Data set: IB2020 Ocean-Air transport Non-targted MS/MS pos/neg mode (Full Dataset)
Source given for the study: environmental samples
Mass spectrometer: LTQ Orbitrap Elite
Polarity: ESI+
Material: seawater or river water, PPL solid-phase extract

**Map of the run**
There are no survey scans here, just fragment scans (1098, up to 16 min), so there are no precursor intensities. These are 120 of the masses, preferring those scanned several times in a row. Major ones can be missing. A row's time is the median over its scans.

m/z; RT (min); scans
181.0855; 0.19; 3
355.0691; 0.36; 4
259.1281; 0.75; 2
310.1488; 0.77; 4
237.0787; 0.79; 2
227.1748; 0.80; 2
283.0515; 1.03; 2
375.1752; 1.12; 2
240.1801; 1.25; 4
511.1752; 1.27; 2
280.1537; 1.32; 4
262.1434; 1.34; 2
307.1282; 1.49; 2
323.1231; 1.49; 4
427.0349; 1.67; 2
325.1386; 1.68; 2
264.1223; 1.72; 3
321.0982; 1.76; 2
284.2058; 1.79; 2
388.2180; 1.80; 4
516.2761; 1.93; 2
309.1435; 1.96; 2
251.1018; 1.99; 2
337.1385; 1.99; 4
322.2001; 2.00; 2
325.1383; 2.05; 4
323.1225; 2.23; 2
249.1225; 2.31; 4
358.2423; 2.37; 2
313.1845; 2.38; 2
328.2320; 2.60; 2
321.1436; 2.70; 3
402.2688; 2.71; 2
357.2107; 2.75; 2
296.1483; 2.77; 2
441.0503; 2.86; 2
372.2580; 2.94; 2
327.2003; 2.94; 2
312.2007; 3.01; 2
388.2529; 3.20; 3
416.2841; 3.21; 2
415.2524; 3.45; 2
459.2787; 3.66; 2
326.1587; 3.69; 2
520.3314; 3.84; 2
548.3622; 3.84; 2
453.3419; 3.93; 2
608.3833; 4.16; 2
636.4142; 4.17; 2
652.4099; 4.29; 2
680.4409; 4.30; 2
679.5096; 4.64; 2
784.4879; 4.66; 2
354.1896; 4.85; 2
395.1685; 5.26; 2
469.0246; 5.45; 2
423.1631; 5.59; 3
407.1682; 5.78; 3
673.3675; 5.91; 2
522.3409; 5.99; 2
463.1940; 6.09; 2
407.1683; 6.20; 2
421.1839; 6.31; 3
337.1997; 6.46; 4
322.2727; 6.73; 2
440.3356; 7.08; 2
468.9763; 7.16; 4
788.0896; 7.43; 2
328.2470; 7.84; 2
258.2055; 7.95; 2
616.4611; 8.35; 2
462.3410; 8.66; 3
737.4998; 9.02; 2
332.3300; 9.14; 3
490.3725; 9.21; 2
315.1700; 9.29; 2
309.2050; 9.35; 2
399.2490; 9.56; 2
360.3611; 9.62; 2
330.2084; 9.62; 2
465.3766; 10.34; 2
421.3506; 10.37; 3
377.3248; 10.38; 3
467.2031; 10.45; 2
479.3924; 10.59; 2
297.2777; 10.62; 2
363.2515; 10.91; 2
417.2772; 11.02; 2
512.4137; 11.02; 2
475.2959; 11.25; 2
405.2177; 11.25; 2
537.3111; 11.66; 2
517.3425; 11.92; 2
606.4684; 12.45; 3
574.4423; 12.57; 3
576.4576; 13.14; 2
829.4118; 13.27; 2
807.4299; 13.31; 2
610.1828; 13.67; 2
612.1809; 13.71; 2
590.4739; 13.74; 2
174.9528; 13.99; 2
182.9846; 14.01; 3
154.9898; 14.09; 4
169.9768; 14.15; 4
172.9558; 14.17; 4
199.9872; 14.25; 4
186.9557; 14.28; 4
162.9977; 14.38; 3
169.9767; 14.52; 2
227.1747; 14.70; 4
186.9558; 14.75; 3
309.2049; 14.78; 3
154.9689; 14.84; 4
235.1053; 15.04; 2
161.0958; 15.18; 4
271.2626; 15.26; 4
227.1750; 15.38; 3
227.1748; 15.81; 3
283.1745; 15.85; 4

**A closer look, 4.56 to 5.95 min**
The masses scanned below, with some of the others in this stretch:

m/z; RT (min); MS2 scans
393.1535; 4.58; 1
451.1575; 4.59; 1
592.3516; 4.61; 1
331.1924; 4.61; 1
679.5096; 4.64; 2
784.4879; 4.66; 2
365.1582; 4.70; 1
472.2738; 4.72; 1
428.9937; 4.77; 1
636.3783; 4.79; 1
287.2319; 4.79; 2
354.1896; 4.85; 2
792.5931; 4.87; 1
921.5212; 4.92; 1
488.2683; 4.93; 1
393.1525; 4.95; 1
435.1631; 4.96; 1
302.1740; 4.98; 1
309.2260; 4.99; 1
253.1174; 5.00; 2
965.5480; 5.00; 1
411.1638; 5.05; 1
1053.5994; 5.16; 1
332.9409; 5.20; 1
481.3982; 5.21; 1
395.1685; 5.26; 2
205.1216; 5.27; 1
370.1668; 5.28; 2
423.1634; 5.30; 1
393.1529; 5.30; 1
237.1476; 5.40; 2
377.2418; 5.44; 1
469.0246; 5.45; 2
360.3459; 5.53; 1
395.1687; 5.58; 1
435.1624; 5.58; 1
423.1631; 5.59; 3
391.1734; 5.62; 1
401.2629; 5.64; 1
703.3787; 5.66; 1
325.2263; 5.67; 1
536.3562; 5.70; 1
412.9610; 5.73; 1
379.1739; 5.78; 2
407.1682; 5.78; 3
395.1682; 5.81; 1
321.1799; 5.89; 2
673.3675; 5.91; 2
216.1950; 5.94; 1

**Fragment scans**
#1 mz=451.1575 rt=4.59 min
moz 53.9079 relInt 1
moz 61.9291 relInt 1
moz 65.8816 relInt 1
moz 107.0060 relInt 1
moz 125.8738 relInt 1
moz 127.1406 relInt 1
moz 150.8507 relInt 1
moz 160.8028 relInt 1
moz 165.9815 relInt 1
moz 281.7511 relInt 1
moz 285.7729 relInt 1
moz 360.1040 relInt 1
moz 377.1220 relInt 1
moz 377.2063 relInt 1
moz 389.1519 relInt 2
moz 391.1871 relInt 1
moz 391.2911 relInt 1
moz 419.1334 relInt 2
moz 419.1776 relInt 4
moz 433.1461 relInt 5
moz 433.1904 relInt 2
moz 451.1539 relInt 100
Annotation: Tentative composition C22H27O10+. This scan alone may not settle the call.

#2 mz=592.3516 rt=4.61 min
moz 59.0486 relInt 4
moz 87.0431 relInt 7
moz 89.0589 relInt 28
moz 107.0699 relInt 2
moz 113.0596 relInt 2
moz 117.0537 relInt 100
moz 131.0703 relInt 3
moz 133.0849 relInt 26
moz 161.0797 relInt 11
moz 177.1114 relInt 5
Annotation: Likely COC(=O)COCCOCCOCCOCCOCCOCCOCCOCCOCCOCCOCCO (C25H50O14, [M+NH4]+). Confidence 0.74. Likely class: Carboxylic acids and derivatives.
Candidates for C25H50O14 [M+NH4]+, with the chance of each:
  COC(=O)COCCOCCOCCOCCOCCOCCOCCOCCOCCOCCOCCO: 0.74
  other: 0.26
Annotated peaks:
  177.1114: C8H17O4+ from *CCOCCOCCOCCO
  161.0797: C7H13O4+
  133.0849: C6H13O3+ from *CCOCCOCCO
  117.0537: C5H9O3+
  89.0589: C4H9O2+ from *CCOCCO
  87.0431: C4H7O2+
  59.0486: C3H7O+

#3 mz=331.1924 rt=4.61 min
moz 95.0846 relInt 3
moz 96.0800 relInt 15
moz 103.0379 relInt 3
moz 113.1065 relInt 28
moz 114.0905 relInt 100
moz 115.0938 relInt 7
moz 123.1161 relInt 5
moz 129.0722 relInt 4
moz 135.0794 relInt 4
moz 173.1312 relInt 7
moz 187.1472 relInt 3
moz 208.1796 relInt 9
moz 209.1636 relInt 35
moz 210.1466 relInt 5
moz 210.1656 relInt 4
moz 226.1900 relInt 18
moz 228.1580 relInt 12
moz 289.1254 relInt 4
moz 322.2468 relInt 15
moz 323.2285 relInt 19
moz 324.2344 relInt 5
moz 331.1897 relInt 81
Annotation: Small ions: 173.1312 C13H17+, 114.0905 C6H12NO+, 113.1065 C6H13N2+, 96.0800 C6H10N+.

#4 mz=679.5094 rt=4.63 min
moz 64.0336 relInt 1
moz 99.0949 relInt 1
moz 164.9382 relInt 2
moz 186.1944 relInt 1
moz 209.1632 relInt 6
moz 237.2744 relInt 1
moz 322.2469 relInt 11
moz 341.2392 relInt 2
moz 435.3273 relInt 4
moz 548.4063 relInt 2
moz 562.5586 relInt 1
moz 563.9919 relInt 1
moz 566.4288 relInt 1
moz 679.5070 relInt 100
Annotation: Tentative composition C36H67N6O6+. This scan alone may not settle the call. Confidence 0.79.
Annotated peaks:
  679.5070: C36H67N6O6+ (precursor)
  566.4288: C35H56N3O3+
  548.4063: C34H52N4O2+•
  341.2392: C16H31N5O3+•
  322.2469: C18H32N3O2+
  209.1632: C12H21N2O+
  186.1944: C10H24N3+

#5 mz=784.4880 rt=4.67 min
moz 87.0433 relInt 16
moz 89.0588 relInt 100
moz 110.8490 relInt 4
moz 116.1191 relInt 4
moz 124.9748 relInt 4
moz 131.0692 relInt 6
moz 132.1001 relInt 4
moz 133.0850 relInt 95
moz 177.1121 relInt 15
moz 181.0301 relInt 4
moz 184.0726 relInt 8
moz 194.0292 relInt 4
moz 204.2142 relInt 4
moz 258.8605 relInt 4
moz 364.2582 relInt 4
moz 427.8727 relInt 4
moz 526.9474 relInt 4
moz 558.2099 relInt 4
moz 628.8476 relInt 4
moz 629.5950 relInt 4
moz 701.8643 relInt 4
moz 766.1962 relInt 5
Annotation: [M+NH4]+ of C34H70O18; best candidate, uncertain: HO-PEG17-OH, OCCOCCOCCOCCOCCOCCOCCOCCOCCOCCOCCOCCOCCOCCOCCOCCOCCO. This ion alone may not settle the call. Confidence 0.65.
Annotated peaks:
  133.0850: C6H13O3+
  131.0692: C6H11O3+
  89.0588: C4H9O2+
  87.0433: C4H7O2+

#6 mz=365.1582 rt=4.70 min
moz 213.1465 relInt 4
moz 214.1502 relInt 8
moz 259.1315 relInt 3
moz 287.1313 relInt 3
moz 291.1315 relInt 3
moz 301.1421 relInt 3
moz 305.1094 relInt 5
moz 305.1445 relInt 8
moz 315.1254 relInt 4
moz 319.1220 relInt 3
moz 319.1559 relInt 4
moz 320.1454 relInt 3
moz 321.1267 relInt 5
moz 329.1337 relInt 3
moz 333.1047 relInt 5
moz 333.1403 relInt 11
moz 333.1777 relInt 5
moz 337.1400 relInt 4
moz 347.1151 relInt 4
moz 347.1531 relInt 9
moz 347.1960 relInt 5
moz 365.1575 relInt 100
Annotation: Likely metal adduct ion. Confidence 0.70.

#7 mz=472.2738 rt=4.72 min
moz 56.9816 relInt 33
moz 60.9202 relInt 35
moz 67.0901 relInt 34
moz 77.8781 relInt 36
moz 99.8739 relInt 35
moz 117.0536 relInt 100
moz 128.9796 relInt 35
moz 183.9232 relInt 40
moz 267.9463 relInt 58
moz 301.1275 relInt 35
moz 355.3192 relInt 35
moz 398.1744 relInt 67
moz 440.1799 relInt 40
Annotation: Ion formula C20H42NO11+; adduct and structure open. This scan alone may not settle the call.

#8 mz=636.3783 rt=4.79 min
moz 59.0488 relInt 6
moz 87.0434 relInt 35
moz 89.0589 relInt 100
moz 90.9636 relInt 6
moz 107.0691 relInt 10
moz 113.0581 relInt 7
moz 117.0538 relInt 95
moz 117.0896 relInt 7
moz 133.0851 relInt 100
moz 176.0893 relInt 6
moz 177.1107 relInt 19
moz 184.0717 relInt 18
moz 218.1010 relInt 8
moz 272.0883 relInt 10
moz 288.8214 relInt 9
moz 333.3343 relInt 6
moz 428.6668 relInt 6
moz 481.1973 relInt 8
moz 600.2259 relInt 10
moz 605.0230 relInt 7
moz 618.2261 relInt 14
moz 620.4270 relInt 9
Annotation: Likely COC(=O)COCCOCCOCCOCCOCCOCCOCCOCCOCCOCCOCCOCCO (C27H54O15, [M+NH4]+). Confidence 0.70. Likely class: Carboxylic acids and derivatives.
Candidates for C27H54O15 [M+NH4]+, with the chance of each:
  COC(=O)COCCOCCOCCOCCOCCOCCOCCOCCOCCOCCOCCOCCO: 0.70
  O=C(O)CCOCCOCCOCCOCCOCCOCCOCCOCCOCCOCCOCCOCCO: 0.06
  other: 0.24
Annotated peaks:
  218.1010: C9H16NO5+
  177.1107: C8H17O4+ from *CCOCCOCCOCCO
  133.0851: C6H13O3+ from *CCOCCOCCO
  117.0896: C6H13O2+
  117.0538: C5H9O3+
  113.0581: C6H9O2+
  107.0691: C4H11O3+
  89.0589: C4H9O2+ from *CCOCCO
  87.0434: C4H7O2+
  59.0488: C3H7O+

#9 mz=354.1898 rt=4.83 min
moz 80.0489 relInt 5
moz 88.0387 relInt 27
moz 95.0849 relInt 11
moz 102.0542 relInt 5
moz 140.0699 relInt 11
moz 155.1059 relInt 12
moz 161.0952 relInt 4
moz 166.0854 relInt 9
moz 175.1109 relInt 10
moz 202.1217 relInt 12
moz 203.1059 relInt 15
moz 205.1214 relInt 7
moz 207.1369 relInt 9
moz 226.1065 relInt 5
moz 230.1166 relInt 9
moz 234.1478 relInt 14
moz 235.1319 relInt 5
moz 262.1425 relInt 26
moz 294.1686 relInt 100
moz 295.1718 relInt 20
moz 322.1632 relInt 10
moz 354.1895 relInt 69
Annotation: C18H28NO6+; most likely C18H27NO6 as [M+H]+. No structure assigned. Confidence 0.95.
Candidates for C18H27NO6 [M+H]+, with the chance of each:
  COC(=O)CC1C(C(C)=CC=CC(C)C(=O)OC)CNC1C(=O)OC (in silico): 0.14
  other: 0.86
Annotated peaks:
  354.1895: C18H28NO6+ (precursor)
  322.1632: C17H24NO5+ loss of CH4O
  294.1686: C16H24NO4+ loss of C2H4O2
  262.1425: C15H20NO3+ loss of C3H8O3
  235.1319: C14H19O3+
  234.1478: C14H20NO2+
  226.1065: C11H16NO4+
  207.1369: C13H19O2+
  205.1214: C13H17O2+
  203.1059: C13H15O2+
  202.1217: C13H16NO+
  175.1109: C12H15O+
  166.0854: C9H12NO2+
  161.0952: C11H13O+
  155.1059: C9H15O2+
  140.0699: C7H10NO2+
  102.0542: C4H8NO2+
  95.0849: C7H11+
  88.0387: C3H6NO2+
  80.0489: C5H6N+

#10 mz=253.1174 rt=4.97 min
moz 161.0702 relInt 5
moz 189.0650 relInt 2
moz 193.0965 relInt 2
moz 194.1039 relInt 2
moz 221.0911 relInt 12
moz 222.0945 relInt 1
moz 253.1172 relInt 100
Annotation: C12H17N2O4+; most likely C12H16N2O4 as [M+H]+. No structure assigned. Confidence 0.98. Likely class: Benzene and substituted derivatives.
Candidates for C12H16N2O4 [M+H]+, with the chance of each:
  COC(=O)Nc1cc(C)c(NC(=O)OC)cc1C (in silico): 0.11
  methyl 3-[5-(3-methoxy-3-oxopropyl)pyrazin-2-yl]propanoate, COC(=O)CCc1cnc(CCC(=O)OC)cn1: 0.07
  COC(=O)CCc1cnc(CCC(=O)OC)nc1: 0.03
  other: 0.79
Annotated peaks:
  253.1172: C12H17N2O4+ (precursor)
  221.0911: C11H13N2O3+ loss of CH4O
  194.1039: C10H14N2O2+•
  193.0965: C10H13N2O2+ loss of C2H4O2
  189.0650: C10H9N2O2+
  161.0702: C9H9N2O+ loss of C3H8O3

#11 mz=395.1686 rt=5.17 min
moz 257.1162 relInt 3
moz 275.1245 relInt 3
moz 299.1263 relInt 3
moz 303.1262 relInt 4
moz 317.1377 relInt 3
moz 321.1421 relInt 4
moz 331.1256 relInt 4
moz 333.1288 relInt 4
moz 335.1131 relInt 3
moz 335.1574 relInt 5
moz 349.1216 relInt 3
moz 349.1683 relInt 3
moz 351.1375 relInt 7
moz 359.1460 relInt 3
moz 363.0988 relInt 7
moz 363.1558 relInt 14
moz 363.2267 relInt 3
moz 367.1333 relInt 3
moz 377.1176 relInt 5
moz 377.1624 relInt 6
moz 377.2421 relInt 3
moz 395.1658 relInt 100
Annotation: Tentative composition C20H27O8+.

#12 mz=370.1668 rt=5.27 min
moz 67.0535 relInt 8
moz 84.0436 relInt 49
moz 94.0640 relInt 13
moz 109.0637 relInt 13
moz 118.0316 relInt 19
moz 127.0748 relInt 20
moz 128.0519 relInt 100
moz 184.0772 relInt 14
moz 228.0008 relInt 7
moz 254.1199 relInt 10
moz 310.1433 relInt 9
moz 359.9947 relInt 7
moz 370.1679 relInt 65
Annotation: C18H28NO5S+; most likely C18H27NO5S as [M+H]+. No structure assigned. Confidence 0.82.
Annotated peaks:
  370.1679: C18H28NO5S+ (precursor)
  254.1199: C13H20NO2S+
  184.0772: C9H14NOS+
  128.0519: C6H10NS+
  127.0748: C7H11O2+
  118.0316: C4H8NOS+
  109.0637: C7H9O+
  94.0640: C6H8N+
  84.0436: C4H6NO+
  67.0535: C5H7+

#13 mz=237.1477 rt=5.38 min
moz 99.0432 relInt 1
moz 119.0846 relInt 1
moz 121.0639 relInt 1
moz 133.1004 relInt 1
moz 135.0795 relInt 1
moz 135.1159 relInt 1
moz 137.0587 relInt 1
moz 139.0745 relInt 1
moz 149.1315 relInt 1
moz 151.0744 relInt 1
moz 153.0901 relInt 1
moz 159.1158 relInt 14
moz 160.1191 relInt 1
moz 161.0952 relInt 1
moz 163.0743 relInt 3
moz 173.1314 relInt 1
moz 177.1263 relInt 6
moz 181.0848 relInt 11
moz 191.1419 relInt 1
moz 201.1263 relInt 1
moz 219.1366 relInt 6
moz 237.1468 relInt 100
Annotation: Ion formula C14H21O3+; adduct and structure open. Confidence 1.00.
Annotated peaks:
  237.1468: C14H21O3+ (precursor)
  219.1366: C14H19O2+ loss of H2O
  201.1263: C14H17O+ loss of 2 H2O
  191.1419: C13H19O+ loss of CH2O2
  181.0848: C10H13O3+ loss of C4H8
  177.1263: C12H17O+ loss of C2H4O2
  173.1314: C13H17+ loss of CH2O2 + H2O
  163.0743: C10H11O2+ loss of C4H10O
  161.0952: C11H13O+ loss of C3H8O2
  159.1158: C12H15+ loss of C2H6O3
  153.0901: C9H13O2+ loss of C5H8O
  151.0744: C9H11O2+ loss of C5H10O
  149.1315: C11H17+ loss of C3H4O3
  139.0745: C8H11O2+ loss of C6H10O
  137.0587: C8H9O2+
  135.1159: C10H15+
  135.0795: C9H11O+
  133.1004: C10H13+
  121.0639: C8H9O+
  119.0846: C9H11+
  99.0432: C5H7O2+

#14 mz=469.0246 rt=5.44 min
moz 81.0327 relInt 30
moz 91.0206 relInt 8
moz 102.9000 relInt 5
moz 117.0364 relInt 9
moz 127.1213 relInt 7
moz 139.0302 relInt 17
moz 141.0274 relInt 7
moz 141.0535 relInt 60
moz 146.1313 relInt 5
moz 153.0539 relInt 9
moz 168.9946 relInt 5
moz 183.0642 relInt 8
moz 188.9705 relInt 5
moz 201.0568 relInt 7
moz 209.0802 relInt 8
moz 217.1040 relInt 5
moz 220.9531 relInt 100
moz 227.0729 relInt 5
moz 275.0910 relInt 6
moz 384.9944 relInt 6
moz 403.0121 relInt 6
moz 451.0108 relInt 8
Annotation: Small ions: 153.0539 C8H9O3+, 141.0535 C7H9O3+, 81.0327 C5H5O+.

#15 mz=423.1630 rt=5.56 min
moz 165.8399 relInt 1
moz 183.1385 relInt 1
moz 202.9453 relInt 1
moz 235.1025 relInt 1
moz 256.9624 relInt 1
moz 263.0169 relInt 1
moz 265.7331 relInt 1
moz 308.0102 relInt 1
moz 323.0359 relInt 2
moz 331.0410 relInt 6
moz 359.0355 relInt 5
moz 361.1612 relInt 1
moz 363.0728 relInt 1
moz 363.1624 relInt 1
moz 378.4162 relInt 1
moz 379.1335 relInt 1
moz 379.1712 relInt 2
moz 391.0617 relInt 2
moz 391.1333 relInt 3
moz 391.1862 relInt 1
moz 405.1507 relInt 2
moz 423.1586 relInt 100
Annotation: Neutral losses: H2O to 405.1507, CO2 to 379.1712.

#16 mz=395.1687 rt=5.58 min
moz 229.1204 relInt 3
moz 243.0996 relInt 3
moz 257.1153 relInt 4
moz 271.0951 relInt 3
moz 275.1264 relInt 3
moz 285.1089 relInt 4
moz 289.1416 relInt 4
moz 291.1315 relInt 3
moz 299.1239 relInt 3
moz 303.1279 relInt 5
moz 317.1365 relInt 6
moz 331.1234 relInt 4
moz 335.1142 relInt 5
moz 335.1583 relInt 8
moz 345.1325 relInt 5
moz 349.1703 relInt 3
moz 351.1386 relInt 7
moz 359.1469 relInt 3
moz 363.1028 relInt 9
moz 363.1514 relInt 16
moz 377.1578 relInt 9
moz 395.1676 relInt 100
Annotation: C20H27O8+; most likely C20H26O8 as [M+H]+. No structure assigned.

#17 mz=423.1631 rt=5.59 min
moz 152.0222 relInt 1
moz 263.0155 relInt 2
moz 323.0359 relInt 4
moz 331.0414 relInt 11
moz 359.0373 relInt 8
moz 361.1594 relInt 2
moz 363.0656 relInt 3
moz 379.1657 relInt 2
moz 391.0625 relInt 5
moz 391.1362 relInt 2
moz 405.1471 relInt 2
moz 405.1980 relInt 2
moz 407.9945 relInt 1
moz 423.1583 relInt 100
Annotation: Ion formula C21H27O9+; adduct and structure open. This scan alone may not settle the call.

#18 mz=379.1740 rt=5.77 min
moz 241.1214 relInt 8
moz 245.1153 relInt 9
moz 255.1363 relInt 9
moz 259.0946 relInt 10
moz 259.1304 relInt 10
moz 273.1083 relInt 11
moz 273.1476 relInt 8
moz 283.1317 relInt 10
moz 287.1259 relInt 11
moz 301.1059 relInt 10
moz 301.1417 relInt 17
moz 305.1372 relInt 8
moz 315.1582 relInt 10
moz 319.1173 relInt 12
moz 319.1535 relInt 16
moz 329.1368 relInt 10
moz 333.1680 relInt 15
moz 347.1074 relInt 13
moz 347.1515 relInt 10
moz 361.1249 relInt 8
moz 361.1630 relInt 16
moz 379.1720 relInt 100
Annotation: C20H27O7+; most likely C20H26O7 as [M+H]+. No structure assigned. Confidence 0.97.
Annotated peaks:
  379.1720: C20H27O7+ (precursor)
  361.1630: C20H25O6+ loss of H2O
  333.1680: C19H25O5+ loss of CH2O2
  329.1368: C19H21O5+
  305.1372: C17H21O5+ loss of C3H6O2
  301.1417: C18H21O4+ loss of C2H6O3
  301.1059: C17H17O5+
  287.1259: C17H19O4+ loss of C3H8O3
  283.1317: C18H19O3+
  259.1304: C16H19O3+
  259.0946: C15H15O4+
  255.1363: C17H19O2+
  245.1153: C15H17O3+
  241.1214: C16H17O2+

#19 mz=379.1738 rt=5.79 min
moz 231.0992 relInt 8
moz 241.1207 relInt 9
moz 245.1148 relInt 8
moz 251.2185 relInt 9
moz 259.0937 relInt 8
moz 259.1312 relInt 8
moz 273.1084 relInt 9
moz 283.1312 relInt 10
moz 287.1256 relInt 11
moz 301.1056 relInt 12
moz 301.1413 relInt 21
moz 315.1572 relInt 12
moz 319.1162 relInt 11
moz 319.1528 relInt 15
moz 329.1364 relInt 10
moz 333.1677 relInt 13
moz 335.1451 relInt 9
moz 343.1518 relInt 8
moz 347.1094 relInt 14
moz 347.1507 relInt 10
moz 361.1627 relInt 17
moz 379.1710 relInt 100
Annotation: C20H27O7+; most likely C20H26O7 as [M+H]+. No structure assigned. Confidence 0.94.
Annotated peaks:
  379.1710: C20H27O7+ (precursor)
  361.1627: C20H25O6+ loss of H2O
  343.1518: C20H23O5+ loss of 2 H2O
  335.1451: C18H23O6+ loss of C2H4O
  333.1677: C19H25O5+ loss of CH2O2
  329.1364: C19H21O5+
  319.1528: C18H23O5+ loss of C2H4O2
  319.1162: C17H19O6+ loss of C3H8O
  315.1572: C19H23O4+ loss of CH2O2 + H2O
  301.1413: C18H21O4+ loss of C2H6O3
  301.1056: C17H17O5+
  287.1256: C17H19O4+ loss of C3H8O3
  283.1312: C18H19O3+
  259.1312: C16H19O3+
  259.0937: C15H15O4+
  245.1148: C15H17O3+
  241.1207: C16H17O2+
  231.0992: C14H15O3+

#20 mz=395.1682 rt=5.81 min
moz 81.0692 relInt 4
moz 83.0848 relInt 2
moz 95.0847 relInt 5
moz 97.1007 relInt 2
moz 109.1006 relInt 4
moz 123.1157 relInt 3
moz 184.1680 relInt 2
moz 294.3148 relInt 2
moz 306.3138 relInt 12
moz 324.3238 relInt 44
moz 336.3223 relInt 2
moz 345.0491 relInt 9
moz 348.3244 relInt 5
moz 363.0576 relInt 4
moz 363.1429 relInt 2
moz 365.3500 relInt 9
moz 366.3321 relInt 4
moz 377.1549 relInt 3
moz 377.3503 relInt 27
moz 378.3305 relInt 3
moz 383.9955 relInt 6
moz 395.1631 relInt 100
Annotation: Ion formula C20H27O8+; adduct and structure open. This scan alone may not settle the call.

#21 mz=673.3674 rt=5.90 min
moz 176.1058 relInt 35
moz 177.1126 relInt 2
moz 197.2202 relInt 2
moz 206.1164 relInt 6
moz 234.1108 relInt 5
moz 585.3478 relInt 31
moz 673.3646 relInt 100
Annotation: Formula candidates: C36H53N2O10+ 0.11.

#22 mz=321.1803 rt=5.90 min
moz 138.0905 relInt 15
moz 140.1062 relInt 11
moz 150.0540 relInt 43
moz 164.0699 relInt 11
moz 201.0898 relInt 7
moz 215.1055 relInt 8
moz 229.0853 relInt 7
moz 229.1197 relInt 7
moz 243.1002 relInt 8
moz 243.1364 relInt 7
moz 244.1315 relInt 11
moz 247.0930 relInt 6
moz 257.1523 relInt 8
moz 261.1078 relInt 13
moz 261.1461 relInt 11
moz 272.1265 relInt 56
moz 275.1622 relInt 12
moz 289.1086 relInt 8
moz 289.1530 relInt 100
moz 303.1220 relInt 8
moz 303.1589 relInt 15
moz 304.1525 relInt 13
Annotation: Tentative composition C17H25N2O4+. Confidence 0.59.
Annotated peaks:
  304.1525: C17H22NO4+ loss of NH3
  289.1530: C16H21N2O3+ loss of CH4O
  272.1265: C16H18NO3+
  261.1461: C16H21O3+ loss of CH4N2O
  244.1315: C15H18NO2+ loss of C2H7NO2
  243.1364: C16H19O2+ loss of CH6N2O2
  243.1002: C15H15O3+
  229.1197: C15H17O2+ loss of C2H8N2O2
  215.1055: C14H15O2+
  201.0898: C13H13O2+
  164.0699: C9H10NO2+
  150.0540: C8H8NO2+
  140.1062: C8H14NO+
  138.0905: C8H12NO+

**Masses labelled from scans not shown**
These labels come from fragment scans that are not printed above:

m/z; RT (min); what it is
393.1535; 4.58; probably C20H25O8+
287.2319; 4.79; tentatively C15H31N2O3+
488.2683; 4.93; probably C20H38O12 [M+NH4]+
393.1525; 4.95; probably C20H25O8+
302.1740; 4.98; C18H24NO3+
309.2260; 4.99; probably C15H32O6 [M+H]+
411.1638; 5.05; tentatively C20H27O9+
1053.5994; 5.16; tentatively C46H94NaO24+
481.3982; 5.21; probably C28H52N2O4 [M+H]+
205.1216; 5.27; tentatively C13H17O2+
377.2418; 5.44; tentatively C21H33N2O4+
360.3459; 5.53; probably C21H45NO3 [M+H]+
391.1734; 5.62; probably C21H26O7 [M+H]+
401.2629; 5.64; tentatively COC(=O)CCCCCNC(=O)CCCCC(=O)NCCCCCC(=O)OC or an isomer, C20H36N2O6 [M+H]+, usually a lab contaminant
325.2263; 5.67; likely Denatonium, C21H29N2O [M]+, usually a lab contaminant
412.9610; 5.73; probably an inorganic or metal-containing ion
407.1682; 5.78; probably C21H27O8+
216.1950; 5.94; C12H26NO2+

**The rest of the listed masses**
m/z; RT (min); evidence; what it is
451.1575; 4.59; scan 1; tentatively C22H27O10+
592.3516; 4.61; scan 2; likely COC(=O)COCCOCCOCCOCCOCCOCCOCCOCCOCCOCCOCCO, C25H50O14 [M+NH4]+, usually a lab contaminant
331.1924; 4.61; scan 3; unlabelled
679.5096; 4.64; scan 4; tentatively C36H67N6O6+
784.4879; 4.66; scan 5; tentatively HO-PEG17-OH, C34H70O18 [M+NH4]+, usually a lab contaminant
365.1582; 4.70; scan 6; probably a metal adduct ion
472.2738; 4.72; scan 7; probably C20H42NO11+
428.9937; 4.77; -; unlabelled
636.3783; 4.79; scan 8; likely COC(=O)COCCOCCOCCOCCOCCOCCOCCOCCOCCOCCOCCOCCO, C27H54O15 [M+NH4]+, usually a lab contaminant
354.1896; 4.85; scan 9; probably C18H27NO6 [M+H]+
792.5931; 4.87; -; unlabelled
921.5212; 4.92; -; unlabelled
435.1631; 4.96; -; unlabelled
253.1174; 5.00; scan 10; probably C12H16N2O4 [M+H]+
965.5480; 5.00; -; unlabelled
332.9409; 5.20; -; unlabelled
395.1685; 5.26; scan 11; tentatively C20H27O8+
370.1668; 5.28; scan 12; probably C18H27NO5S [M+H]+
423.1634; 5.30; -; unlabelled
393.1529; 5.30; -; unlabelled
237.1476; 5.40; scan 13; C14H21O3+
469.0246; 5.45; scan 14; unlabelled
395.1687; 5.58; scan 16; probably C20H26O8 [M+H]+
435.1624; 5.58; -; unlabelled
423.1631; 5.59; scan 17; probably C21H27O9+
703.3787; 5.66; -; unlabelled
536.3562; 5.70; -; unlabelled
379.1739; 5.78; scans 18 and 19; probably C20H26O7 [M+H]+
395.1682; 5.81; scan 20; probably C20H27O8+
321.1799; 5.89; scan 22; tentatively C17H25N2O4+
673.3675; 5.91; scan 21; unlabelled